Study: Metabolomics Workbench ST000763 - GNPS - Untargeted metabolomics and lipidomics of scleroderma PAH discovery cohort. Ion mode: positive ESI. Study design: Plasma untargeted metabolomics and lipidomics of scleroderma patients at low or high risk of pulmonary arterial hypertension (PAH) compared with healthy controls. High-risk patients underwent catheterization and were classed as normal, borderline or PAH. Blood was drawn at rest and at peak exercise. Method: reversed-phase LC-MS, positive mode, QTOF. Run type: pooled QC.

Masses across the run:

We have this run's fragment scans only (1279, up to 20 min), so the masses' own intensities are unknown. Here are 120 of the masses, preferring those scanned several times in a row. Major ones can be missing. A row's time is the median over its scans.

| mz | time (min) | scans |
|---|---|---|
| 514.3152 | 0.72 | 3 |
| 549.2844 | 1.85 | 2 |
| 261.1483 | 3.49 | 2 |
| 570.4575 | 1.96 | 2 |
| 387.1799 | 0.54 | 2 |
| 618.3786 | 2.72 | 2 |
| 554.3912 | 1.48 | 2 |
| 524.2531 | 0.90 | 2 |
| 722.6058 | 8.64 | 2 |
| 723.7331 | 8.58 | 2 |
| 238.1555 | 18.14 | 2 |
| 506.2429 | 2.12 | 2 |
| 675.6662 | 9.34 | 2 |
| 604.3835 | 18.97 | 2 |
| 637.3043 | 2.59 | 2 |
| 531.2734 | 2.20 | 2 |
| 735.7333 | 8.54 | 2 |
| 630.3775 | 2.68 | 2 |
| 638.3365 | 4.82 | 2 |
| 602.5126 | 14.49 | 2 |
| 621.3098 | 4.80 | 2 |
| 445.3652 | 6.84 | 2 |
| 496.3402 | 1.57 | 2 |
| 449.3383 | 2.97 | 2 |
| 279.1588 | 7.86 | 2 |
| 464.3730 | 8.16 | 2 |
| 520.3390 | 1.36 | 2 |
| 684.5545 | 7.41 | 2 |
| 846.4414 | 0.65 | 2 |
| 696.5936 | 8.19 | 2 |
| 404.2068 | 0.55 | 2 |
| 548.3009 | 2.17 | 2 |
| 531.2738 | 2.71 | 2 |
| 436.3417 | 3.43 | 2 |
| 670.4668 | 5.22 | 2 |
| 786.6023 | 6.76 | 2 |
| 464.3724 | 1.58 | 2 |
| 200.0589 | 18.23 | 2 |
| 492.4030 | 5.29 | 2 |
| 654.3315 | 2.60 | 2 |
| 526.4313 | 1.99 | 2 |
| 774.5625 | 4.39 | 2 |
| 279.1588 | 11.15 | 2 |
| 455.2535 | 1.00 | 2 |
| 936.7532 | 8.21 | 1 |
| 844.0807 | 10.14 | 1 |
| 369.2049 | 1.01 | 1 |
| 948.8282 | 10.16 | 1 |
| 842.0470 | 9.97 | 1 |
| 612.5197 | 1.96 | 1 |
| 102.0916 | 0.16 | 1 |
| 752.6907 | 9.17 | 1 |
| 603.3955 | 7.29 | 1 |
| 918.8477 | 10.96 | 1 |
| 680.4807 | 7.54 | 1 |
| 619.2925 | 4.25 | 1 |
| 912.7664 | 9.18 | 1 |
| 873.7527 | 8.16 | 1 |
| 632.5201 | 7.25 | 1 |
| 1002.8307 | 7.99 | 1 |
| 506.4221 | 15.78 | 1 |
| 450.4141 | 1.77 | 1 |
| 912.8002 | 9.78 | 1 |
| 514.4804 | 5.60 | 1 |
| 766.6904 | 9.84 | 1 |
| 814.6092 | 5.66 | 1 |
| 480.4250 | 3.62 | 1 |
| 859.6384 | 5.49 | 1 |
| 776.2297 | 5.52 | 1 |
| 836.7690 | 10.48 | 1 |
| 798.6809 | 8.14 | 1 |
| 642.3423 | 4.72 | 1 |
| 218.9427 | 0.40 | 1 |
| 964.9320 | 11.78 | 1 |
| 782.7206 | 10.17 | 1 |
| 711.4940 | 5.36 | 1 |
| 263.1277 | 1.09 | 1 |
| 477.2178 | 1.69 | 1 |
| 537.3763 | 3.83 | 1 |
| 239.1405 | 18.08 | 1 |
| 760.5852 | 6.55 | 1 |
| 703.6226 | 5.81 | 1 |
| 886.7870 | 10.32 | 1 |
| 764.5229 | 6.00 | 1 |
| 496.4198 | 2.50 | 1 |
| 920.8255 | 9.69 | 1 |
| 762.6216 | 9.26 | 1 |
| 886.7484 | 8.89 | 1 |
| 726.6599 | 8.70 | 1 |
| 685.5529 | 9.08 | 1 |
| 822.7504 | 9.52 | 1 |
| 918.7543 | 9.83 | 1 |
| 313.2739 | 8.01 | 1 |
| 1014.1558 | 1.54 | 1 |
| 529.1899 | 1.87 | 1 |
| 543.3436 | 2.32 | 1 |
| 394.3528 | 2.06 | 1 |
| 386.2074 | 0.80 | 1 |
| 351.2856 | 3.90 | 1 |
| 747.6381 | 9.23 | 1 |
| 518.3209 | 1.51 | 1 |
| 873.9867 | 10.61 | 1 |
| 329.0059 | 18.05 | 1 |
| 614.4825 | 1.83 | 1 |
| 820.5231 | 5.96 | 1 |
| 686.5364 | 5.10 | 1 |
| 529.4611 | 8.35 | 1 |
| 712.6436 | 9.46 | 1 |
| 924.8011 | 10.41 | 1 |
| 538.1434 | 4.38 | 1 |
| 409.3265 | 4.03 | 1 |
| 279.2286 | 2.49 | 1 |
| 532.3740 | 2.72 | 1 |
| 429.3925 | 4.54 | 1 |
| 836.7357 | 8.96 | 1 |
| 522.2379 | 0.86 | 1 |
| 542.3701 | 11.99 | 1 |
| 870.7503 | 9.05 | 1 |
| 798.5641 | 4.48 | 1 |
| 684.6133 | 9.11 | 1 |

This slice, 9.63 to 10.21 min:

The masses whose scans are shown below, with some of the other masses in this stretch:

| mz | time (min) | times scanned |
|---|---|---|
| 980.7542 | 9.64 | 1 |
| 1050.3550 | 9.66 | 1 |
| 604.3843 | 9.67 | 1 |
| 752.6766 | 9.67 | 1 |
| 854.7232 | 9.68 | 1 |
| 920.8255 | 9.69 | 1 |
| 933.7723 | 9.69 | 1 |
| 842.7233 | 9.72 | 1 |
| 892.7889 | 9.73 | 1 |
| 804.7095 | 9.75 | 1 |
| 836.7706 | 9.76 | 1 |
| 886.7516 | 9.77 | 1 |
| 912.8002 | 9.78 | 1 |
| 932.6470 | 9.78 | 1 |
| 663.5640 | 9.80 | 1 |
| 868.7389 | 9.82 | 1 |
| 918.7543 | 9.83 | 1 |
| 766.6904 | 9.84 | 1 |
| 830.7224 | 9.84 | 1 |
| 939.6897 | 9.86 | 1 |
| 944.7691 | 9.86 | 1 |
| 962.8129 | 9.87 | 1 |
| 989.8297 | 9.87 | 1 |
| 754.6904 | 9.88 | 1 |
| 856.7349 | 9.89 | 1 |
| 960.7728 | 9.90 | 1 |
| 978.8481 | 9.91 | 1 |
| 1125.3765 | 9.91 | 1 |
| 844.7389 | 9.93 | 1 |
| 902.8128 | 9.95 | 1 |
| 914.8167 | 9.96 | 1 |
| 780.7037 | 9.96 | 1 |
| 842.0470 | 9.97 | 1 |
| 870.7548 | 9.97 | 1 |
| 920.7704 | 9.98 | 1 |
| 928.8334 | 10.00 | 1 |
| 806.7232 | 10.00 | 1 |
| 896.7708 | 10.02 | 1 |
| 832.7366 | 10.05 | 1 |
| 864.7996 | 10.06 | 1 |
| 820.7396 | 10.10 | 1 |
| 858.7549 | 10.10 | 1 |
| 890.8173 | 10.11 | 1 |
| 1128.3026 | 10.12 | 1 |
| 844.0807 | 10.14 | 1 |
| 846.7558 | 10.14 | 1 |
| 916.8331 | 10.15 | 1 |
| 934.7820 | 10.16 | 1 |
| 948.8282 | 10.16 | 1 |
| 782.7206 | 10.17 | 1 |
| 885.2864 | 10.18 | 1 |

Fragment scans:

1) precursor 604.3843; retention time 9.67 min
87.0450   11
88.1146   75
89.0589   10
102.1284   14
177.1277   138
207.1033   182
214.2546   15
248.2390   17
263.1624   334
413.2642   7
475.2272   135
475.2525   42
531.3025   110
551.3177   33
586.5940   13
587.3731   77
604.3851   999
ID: Tentative composition C34H54NO8+. The call may need more than this one scan.

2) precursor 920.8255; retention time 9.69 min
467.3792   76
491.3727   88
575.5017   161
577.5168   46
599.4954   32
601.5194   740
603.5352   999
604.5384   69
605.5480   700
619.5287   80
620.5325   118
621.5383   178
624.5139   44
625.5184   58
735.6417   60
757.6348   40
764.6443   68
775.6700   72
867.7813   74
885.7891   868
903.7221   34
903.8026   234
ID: Tentative composition C57H110NO7+.
Assigned peaks: m/z 491.3727 C30H51O5+ | m/z 575.5017 C37H67O4+ | m/z 603.5352 C39H71O4+ | m/z 619.5287 C39H71O5+ | m/z 621.5383 C38H71NO5+• | m/z 764.6443 C46H86NO7+ | m/z 867.7813 C57H103O5+ | m/z 885.7891 C57H105O6+ | m/z 903.8026 C57H107O7+

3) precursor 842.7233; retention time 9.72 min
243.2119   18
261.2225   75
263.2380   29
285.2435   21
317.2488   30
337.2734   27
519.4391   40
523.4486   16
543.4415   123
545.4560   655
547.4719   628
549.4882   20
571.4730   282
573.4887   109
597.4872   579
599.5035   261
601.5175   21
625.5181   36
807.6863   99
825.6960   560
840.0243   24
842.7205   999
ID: [M+NH4]+ of TG 50:5, C53H92O6 (rule-based lipid annotation). Only the total of carbons and double bonds is known.
Assigned peaks: m/z 261.2225 C18H29O+ | m/z 263.2380 C18H31O+ | m/z 317.2488 C21H33O2+ | m/z 337.2734 C21H37O3+ | m/z 543.4415 C35H59O4+ | m/z 545.4560 C35H61O4+ | m/z 547.4719 C35H63O4+ | m/z 571.4730 C37H63O4+ | m/z 573.4887 C37H65O4+ | m/z 597.4872 C39H65O4+ | m/z 599.5035 C39H67O4+ | m/z 625.5181 C41H69O4+ | m/z 807.6863 C53H91O5+ | m/z 825.6960 C53H93O6+ | m/z 842.7205 C53H96NO6+ precursor

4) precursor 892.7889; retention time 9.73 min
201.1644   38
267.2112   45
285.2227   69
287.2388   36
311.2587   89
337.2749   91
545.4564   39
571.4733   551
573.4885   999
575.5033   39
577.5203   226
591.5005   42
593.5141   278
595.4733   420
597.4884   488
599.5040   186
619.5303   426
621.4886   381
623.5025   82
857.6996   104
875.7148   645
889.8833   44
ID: Tentative composition C55H106NO7+.

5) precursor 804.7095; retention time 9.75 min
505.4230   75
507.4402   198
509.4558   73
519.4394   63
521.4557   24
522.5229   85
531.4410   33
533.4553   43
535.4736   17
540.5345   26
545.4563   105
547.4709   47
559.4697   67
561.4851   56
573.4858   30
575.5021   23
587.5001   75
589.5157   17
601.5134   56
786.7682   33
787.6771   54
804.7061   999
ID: Ion formula C50H94NO6+; adduct and structure open. Estimated probability 0.98. Likely class: Glycerolipids.
Assigned peaks: m/z 507.4402 C32H59O4+ | m/z 509.4558 C32H61O4+ | m/z 519.4394 C33H59O4+ | m/z 521.4557 C33H61O4+ | m/z 522.5229 C34H68NO2+ | m/z 531.4410 C34H59O4+ | m/z 533.4553 C34H61O4+ | m/z 535.4736 C34H63O4+ | m/z 540.5345 C34H70NO3+ | m/z 545.4563 C35H61O4+ | m/z 547.4709 C35H63O4+ | m/z 575.5021 C37H67O4+ | m/z 804.7061 C50H94NO6+ precursor

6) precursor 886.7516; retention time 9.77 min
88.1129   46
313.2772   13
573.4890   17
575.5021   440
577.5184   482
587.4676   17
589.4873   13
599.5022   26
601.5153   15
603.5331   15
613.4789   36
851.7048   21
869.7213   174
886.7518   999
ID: Tentative composition C55H100NO7+.
Assigned peaks: m/z 575.5021 C37H67O4+ | m/z 577.5184 C37H69O4+ | m/z 599.5022 C39H67O4+ | m/z 869.7213 C55H97O7+ | m/z 886.7518 C55H100NO7+ precursor

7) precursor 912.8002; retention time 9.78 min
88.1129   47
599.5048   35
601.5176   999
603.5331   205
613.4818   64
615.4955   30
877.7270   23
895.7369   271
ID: Likely formula C58H102O6 ([M+NH4]+, ion C58H106NO6+). Estimated probability 0.98. Likely class: Glycerolipids.
Assigned peaks: m/z 601.5176 C39H69O4+ | m/z 603.5331 C39H71O4+ | m/z 613.4818 C39H65O5+

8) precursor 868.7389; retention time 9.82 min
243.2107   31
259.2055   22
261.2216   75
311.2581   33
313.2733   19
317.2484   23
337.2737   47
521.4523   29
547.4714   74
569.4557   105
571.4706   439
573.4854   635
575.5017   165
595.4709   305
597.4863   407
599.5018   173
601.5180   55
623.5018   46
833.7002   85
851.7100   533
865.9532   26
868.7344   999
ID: Lipid: TG 52:6 (C55H94O6, [M+NH4]+).
Assigned peaks: m/z 243.2107 C18H27+ | m/z 261.2216 C18H29O+ | m/z 311.2581 C19H35O3+ | m/z 337.2737 C21H37O3+ | m/z 547.4714 C35H63O4+ | m/z 569.4557 C37H61O4+ | m/z 571.4706 C37H63O4+ | m/z 575.5017 C37H67O4+ | m/z 595.4709 C39H63O4+ | m/z 597.4863 C39H65O4+ | m/z 599.5018 C39H67O4+ | m/z 601.5180 C39H69O4+ | m/z 623.5018 C41H67O4+ | m/z 833.7002 C55H93O5+ | m/z 851.7100 C55H95O6+ | m/z 868.7344 C55H98NO6+ precursor

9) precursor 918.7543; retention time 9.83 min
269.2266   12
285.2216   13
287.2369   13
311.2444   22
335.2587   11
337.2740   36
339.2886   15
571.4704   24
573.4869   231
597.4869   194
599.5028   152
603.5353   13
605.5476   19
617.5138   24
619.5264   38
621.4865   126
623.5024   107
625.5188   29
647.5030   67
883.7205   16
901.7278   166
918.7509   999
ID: Lipid: TG 56:9 (C59H96O6, [M+NH4]+). Only the total of carbons and double bonds is known.
Assigned peaks: m/z 269.2266 C20H29+ | m/z 285.2216 C20H29O+ | m/z 287.2369 C20H31O+ | m/z 335.2587 C21H35O3+ | m/z 337.2740 C21H37O3+ | m/z 339.2886 C21H39O3+ | m/z 571.4704 C37H63O4+ | m/z 573.4869 C37H65O4+ | m/z 597.4869 C39H65O4+ | m/z 599.5028 C39H67O4+ | m/z 603.5353 C39H71O4+ | m/z 617.5138 C39H69O5+ | m/z 621.4865 C41H65O4+ | m/z 623.5024 C41H67O4+ | m/z 625.5188 C41H69O4+ | m/z 647.5030 C43H67O4+ | m/z 883.7205 C59H95O5+ | m/z 901.7278 C59H97O6+ | m/z 918.7509 C59H100NO6+ precursor

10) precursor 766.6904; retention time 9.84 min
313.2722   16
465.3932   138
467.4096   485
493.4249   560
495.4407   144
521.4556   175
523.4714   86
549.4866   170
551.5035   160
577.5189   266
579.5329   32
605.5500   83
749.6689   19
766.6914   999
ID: Level 3: TG 44:1 | C47H88O6 | [M+NH4]+.
Assigned peaks: m/z 465.3932 C29H53O4+ | m/z 467.4096 C29H55O4+ | m/z 493.4249 C31H57O4+ | m/z 495.4407 C31H59O4+ | m/z 521.4556 C33H61O4+ | m/z 523.4714 C33H63O4+ | m/z 549.4866 C35H65O4+ | m/z 551.5035 C35H67O4+ | m/z 577.5189 C37H69O4+ | m/z 579.5329 C37H71O4+ | m/z 605.5500 C39H73O4+ | m/z 766.6914 C47H92NO6+ precursor

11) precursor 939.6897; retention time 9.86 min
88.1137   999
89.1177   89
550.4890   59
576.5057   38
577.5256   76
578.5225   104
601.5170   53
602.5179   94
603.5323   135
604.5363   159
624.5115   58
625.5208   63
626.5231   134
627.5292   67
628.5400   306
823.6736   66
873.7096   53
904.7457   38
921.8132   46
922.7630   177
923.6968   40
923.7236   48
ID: Elutes with scan 9, and together they fit one molecule, C59H96O6, as [M+NH4]+ there and [M+K]+ here. So this ion is probably C59H96KO6+.

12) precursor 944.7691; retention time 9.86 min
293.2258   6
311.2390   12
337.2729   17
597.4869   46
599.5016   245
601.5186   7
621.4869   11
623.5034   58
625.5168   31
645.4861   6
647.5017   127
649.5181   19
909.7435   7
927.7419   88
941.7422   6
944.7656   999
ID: triacylglycerol; TG 58:10; C61H98O6; [M+NH4]+. Sum composition; the individual chains are not resolved.
Assigned peaks: m/z 311.2390 C22H31O+ | m/z 337.2729 C21H37O3+ | m/z 597.4869 C39H65O4+ | m/z 599.5016 C39H67O4+ | m/z 621.4869 C41H65O4+ | m/z 623.5034 C41H67O4+ | m/z 647.5017 C43H67O4+ | m/z 649.5181 C43H69O4+ | m/z 927.7419 C61H99O6+ | m/z 944.7656 C61H102NO6+ precursor

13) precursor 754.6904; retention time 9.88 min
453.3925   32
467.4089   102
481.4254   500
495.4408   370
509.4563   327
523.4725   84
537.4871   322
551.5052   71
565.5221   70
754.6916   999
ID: [M+NH4]+ of TG 43:0, C46H88O6 (rule-based lipid annotation).
Assigned peaks: m/z 453.3925 C28H53O4+ | m/z 467.4089 C29H55O4+ | m/z 481.4254 C30H57O4+ | m/z 495.4408 C31H59O4+ | m/z 509.4563 C32H61O4+ | m/z 523.4725 C33H63O4+ | m/z 537.4871 C34H65O4+ | m/z 551.5052 C35H67O4+ | m/z 565.5221 C36H69O4+ | m/z 754.6916 C46H92NO6+ precursor

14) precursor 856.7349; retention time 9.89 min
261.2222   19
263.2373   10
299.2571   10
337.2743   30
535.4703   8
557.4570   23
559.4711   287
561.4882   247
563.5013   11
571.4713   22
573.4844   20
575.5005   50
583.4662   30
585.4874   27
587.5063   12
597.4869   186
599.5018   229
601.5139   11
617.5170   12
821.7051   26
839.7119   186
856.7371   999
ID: [M+NH4]+ of TG 51:5, C54H94O6 (rule-based lipid annotation). Sum composition; the individual chains are not resolved.
Assigned peaks: m/z 261.2222 C18H29O+ | m/z 337.2743 C21H37O3+ | m/z 557.4570 C36H61O4+ | m/z 559.4711 C36H63O4+ | m/z 561.4882 C36H65O4+ | m/z 571.4713 C37H63O4+ | m/z 585.4874 C38H65O4+ | m/z 587.5063 C38H67O4+ | m/z 597.4869 C39H65O4+ | m/z 599.5018 C39H67O4+ | m/z 617.5170 C39H69O5+ | m/z 821.7051 C54H93O5+ | m/z 839.7119 C54H95O6+ | m/z 856.7371 C54H98NO6+ precursor

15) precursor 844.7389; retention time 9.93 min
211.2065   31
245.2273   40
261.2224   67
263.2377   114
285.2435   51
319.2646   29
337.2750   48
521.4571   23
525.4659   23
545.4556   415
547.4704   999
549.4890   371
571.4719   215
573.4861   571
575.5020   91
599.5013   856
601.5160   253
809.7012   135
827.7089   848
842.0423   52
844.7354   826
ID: [M+NH4]+ of TG 50:4, C53H94O6 (rule-based lipid annotation). Only the total of carbons and double bonds is known.
Assigned peaks: m/z 261.2224 C18H29O+ | m/z 263.2377 C18H31O+ | m/z 285.2435 C17H33O3+ | m/z 337.2750 C21H37O3+ | m/z 545.4556 C35H61O4+ | m/z 547.4704 C35H63O4+ | m/z 549.4890 C35H65O4+ | m/z 571.4719 C37H63O4+ | m/z 573.4861 C37H65O4+ | m/z 575.5020 C37H67O4+ | m/z 809.7012 C53H93O5+ | m/z 844.7354 C53H98NO6+ precursor

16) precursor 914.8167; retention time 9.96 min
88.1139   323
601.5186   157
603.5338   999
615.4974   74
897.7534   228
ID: Likely formula C58H104O6 ([M+NH4]+, ion C58H108NO6+). Estimated probability 0.99.
Assigned peaks: m/z 601.5186 C39H69O4+ | m/z 603.5338 C39H71O4+ | m/z 615.4974 C39H67O5+

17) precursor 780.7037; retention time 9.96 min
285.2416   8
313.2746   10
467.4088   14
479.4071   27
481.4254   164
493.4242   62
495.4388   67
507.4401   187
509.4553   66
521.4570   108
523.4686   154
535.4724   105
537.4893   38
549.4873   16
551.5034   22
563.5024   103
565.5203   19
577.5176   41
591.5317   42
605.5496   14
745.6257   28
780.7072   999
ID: triacylglycerol; TG 45:1; C48H90O6; [M+NH4]+. Only the total of carbons and double bonds is known.
Assigned peaks: m/z 285.2416 C17H33O3+ | m/z 313.2746 C19H37O3+ | m/z 467.4088 C29H55O4+ | m/z 481.4254 C30H57O4+ | m/z 493.4242 C31H57O4+ | m/z 507.4401 C32H59O4+ | m/z 509.4553 C32H61O4+ | m/z 521.4570 C33H61O4+ | m/z 535.4724 C34H63O4+ | m/z 537.4893 C34H65O4+ | m/z 549.4873 C35H65O4+ | m/z 551.5034 C35H67O4+ | m/z 563.5024 C36H67O4+ | m/z 565.5203 C36H69O4+ | m/z 577.5176 C37H69O4+ | m/z 605.5496 C39H73O4+ | m/z 780.7072 C48H94NO6+ precursor

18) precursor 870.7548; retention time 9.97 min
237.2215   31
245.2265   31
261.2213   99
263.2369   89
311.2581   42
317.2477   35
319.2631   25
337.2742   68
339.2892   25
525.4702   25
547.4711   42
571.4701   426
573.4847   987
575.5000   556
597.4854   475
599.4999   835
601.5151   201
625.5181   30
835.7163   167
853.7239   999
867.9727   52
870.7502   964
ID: Lipid: TG 52:5 (C55H96O6, [M+NH4]+).
Assigned peaks: m/z 261.2213 C18H29O+ | m/z 263.2369 C18H31O+ | m/z 311.2581 C19H35O3+ | m/z 337.2742 C21H37O3+ | m/z 547.4711 C35H63O4+ | m/z 835.7163 C55H95O5+ | m/z 870.7502 C55H100NO6+ precursor

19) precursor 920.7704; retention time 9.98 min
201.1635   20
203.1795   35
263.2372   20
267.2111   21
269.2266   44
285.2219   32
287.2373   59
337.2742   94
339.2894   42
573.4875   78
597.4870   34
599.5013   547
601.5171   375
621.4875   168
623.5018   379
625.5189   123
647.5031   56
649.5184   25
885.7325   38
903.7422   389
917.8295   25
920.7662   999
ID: Lipid: TG 56:8 (C59H98O6, [M+NH4]+).
Assigned peaks: m/z 203.1795 C15H23+ | m/z 269.2266 C20H29+ | m/z 285.2219 C20H29O+ | m/z 287.2373 C20H31O+ | m/z 337.2742 C21H37O3+ | m/z 339.2894 C21H39O3+ | m/z 573.4875 C37H65O4+ | m/z 597.4870 C39H65O4+ | m/z 621.4875 C41H65O4+ | m/z 623.5018 C41H67O4+ | m/z 625.5189 C41H69O4+ | m/z 647.5031 C43H67O4+ | m/z 649.5184 C43H69O4+ | m/z 885.7325 C59H97O5+ | m/z 903.7422 C59H99O6+ | m/z 920.7662 C59H102NO6+ precursor

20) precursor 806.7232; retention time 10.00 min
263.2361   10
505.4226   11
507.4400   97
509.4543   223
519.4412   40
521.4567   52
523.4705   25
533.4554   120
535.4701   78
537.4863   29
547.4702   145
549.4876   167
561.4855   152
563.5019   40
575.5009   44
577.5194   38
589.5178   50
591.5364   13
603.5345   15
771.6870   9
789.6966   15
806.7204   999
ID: Level 3: TG 47:2 | C50H92O6 | [M+NH4]+. Sum composition; the individual chains are not resolved.
Assigned peaks: m/z 507.4400 C32H59O4+ | m/z 519.4412 C33H59O4+ | m/z 521.4567 C33H61O4+ | m/z 533.4554 C34H61O4+ | m/z 537.4863 C34H65O4+ | m/z 549.4876 C35H65O4+ | m/z 563.5019 C36H67O4+ | m/z 577.5194 C37H69O4+ | m/z 589.5178 C38H69O4+ | m/z 591.5364 C38H71O4+ | m/z 603.5345 C39H71O4+ | m/z 771.6870 C50H91O5+ | m/z 789.6966 C50H93O6+ | m/z 806.7204 C50H96NO6+ precursor

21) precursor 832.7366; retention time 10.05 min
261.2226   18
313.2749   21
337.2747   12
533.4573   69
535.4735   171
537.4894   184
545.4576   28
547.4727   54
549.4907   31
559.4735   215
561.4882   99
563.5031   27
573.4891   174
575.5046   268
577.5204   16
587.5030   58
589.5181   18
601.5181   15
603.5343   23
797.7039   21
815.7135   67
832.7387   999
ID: Level 3: TG 49:3 | C52H94O6 | [M+NH4]+. Sum composition; the individual chains are not resolved.
Assigned peaks: m/z 261.2226 C18H29O+ | m/z 313.2749 C19H37O3+ | m/z 337.2747 C21H37O3+ | m/z 533.4573 C34H61O4+ | m/z 535.4735 C34H63O4+ | m/z 537.4894 C34H65O4+ | m/z 545.4576 C35H61O4+ | m/z 547.4727 C35H63O4+ | m/z 549.4907 C35H65O4+ | m/z 559.4735 C36H63O4+ | m/z 561.4882 C36H65O4+ | m/z 563.5031 C36H67O4+ | m/z 573.4891 C37H65O4+ | m/z 575.5046 C37H67O4+ | m/z 577.5204 C37H69O4+ | m/z 587.5030 C38H67O4+ | m/z 589.5181 C38H69O4+ | m/z 601.5181 C39H69O4+ | m/z 603.5343 C39H71O4+ | m/z 797.7039 C52H93O5+ | m/z 815.7135 C52H95O6+ | m/z 832.7387 C52H98NO6+ precursor

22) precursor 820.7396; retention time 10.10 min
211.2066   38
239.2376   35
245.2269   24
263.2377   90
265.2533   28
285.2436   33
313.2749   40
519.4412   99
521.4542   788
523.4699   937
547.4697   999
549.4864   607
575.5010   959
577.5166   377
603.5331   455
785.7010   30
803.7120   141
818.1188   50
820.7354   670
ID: triacylglycerol; TG 48:2; C51H94O6; [M+NH4]+. Sum composition; the individual chains are not resolved.
Assigned peaks: m/z 263.2377 C18H31O+ | m/z 519.4412 C33H59O4+ | m/z 549.4864 C35H65O4+ | m/z 603.5331 C39H71O4+ | m/z 803.7120 C51H95O6+ | m/z 820.7354 C51H98NO6+ precursor

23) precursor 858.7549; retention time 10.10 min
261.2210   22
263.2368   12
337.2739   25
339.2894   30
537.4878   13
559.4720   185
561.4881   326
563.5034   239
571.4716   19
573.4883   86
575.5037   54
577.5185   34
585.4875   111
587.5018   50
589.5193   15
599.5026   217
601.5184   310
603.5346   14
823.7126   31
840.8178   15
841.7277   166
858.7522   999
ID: Lipid: TG 51:4 (C54H96O6, [M+NH4]+).
Assigned peaks: m/z 261.2210 C18H29O+ | m/z 337.2739 C21H37O3+ | m/z 339.2894 C21H39O3+ | m/z 537.4878 C34H65O4+ | m/z 559.4720 C36H63O4+ | m/z 561.4881 C36H65O4+ | m/z 563.5034 C36H67O4+ | m/z 571.4716 C37H63O4+ | m/z 573.4883 C37H65O4+ | m/z 575.5037 C37H67O4+ | m/z 577.5185 C37H69O4+ | m/z 585.4875 C38H65O4+ | m/z 587.5018 C38H67O4+ | m/z 589.5193 C38H69O4+ | m/z 599.5026 C39H67O4+ | m/z 601.5184 C39H69O4+ | m/z 603.5346 C39H71O4+ | m/z 841.7277 C54H97O6+ | m/z 858.7522 C54H100NO6+ precursor

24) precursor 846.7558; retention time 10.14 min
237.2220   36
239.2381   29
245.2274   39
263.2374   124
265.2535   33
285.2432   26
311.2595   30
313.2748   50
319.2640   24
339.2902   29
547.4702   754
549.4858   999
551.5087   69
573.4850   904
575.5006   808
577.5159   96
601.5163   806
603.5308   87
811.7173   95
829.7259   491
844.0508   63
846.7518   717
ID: Level 3: TG 50:3 | C53H96O6 | [M+NH4]+.
Assigned peaks: m/z 263.2374 C18H31O+ | m/z 313.2748 C19H37O3+ | m/z 811.7173 C53H95O5+ | m/z 829.7259 C53H97O6+ | m/z 846.7518 C53H100NO6+ precursor

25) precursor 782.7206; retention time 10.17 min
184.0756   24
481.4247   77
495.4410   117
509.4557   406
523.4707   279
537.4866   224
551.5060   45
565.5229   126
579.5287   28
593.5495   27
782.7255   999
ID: Level 3: TG 45:0 | C48H92O6 | [M+NH4]+.
Assigned peaks: m/z 481.4247 C30H57O4+ | m/z 495.4410 C31H59O4+ | m/z 509.4557 C32H61O4+ | m/z 523.4707 C33H63O4+ | m/z 537.4866 C34H65O4+ | m/z 551.5060 C35H67O4+ | m/z 565.5229 C36H69O4+ | m/z 593.5495 C38H73O4+ | m/z 782.7255 C48H96NO6+ precursor

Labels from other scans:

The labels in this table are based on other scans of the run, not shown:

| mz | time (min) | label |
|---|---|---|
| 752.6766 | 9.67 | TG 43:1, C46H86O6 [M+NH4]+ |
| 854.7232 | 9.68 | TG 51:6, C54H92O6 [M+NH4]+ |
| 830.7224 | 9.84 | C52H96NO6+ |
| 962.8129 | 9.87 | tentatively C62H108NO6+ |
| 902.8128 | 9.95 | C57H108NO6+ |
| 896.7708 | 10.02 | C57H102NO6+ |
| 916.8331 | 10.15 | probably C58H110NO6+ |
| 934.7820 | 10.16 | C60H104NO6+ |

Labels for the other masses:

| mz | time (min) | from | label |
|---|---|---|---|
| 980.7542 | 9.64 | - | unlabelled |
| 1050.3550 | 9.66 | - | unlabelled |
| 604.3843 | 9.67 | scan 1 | tentatively C34H54NO8+ |
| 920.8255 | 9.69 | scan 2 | tentatively C57H110NO7+ |
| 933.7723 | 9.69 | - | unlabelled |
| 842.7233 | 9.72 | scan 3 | TG 50:5, C53H92O6 [M+NH4]+ |
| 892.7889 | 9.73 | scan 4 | tentatively C55H106NO7+ |
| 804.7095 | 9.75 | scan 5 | C50H94NO6+ |
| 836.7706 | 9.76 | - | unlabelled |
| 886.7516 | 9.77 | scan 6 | tentatively C55H100NO7+ |
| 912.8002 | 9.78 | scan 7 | probably C58H102O6 [M+NH4]+ |
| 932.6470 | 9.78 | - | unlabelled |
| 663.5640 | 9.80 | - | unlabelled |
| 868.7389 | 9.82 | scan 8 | TG 52:6, C55H94O6 [M+NH4]+ |
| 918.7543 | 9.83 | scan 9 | TG 56:9, C59H96O6 [M+NH4]+ |
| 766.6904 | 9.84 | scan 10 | TG 44:1, C47H88O6 [M+NH4]+ |
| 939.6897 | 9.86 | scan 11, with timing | probably [M+K]+ of the molecule that gives 918.7543 (TG 56:9) |
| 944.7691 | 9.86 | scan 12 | TG 58:10, C61H98O6 [M+NH4]+ |
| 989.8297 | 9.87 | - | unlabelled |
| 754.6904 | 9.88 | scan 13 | TG 43:0, C46H88O6 [M+NH4]+ |
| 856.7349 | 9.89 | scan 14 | TG 51:5, C54H94O6 [M+NH4]+ |
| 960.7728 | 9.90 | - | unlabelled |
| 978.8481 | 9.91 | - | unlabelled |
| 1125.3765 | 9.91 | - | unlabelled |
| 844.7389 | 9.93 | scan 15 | TG 50:4, C53H94O6 [M+NH4]+ |
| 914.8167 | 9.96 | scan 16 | probably C58H104O6 [M+NH4]+ |
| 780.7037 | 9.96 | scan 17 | TG 45:1, C48H90O6 [M+NH4]+ |
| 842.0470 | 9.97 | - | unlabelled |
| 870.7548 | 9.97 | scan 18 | TG 52:5, C55H96O6 [M+NH4]+ |
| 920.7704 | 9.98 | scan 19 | TG 56:8, C59H98O6 [M+NH4]+ |
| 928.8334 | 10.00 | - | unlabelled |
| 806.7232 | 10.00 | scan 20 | TG 47:2, C50H92O6 [M+NH4]+ |
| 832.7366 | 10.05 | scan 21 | TG 49:3, C52H94O6 [M+NH4]+ |
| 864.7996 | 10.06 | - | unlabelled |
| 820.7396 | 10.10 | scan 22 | TG 48:2, C51H94O6 [M+NH4]+ |
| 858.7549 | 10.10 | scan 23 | TG 51:4, C54H96O6 [M+NH4]+ |
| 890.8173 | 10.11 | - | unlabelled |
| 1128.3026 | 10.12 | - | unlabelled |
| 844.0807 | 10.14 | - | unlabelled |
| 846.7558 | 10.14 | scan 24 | TG 50:3, C53H96O6 [M+NH4]+ |
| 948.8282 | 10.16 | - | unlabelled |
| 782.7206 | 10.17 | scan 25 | TG 45:0, C48H92O6 [M+NH4]+ |
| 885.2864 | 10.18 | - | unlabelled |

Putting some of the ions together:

- At 9.83 min, 2 masses probably come from one molecule, TG 56:9 (C59H96O6): 918.7543 [M+NH4]+ and 939.6897 [M+K]+.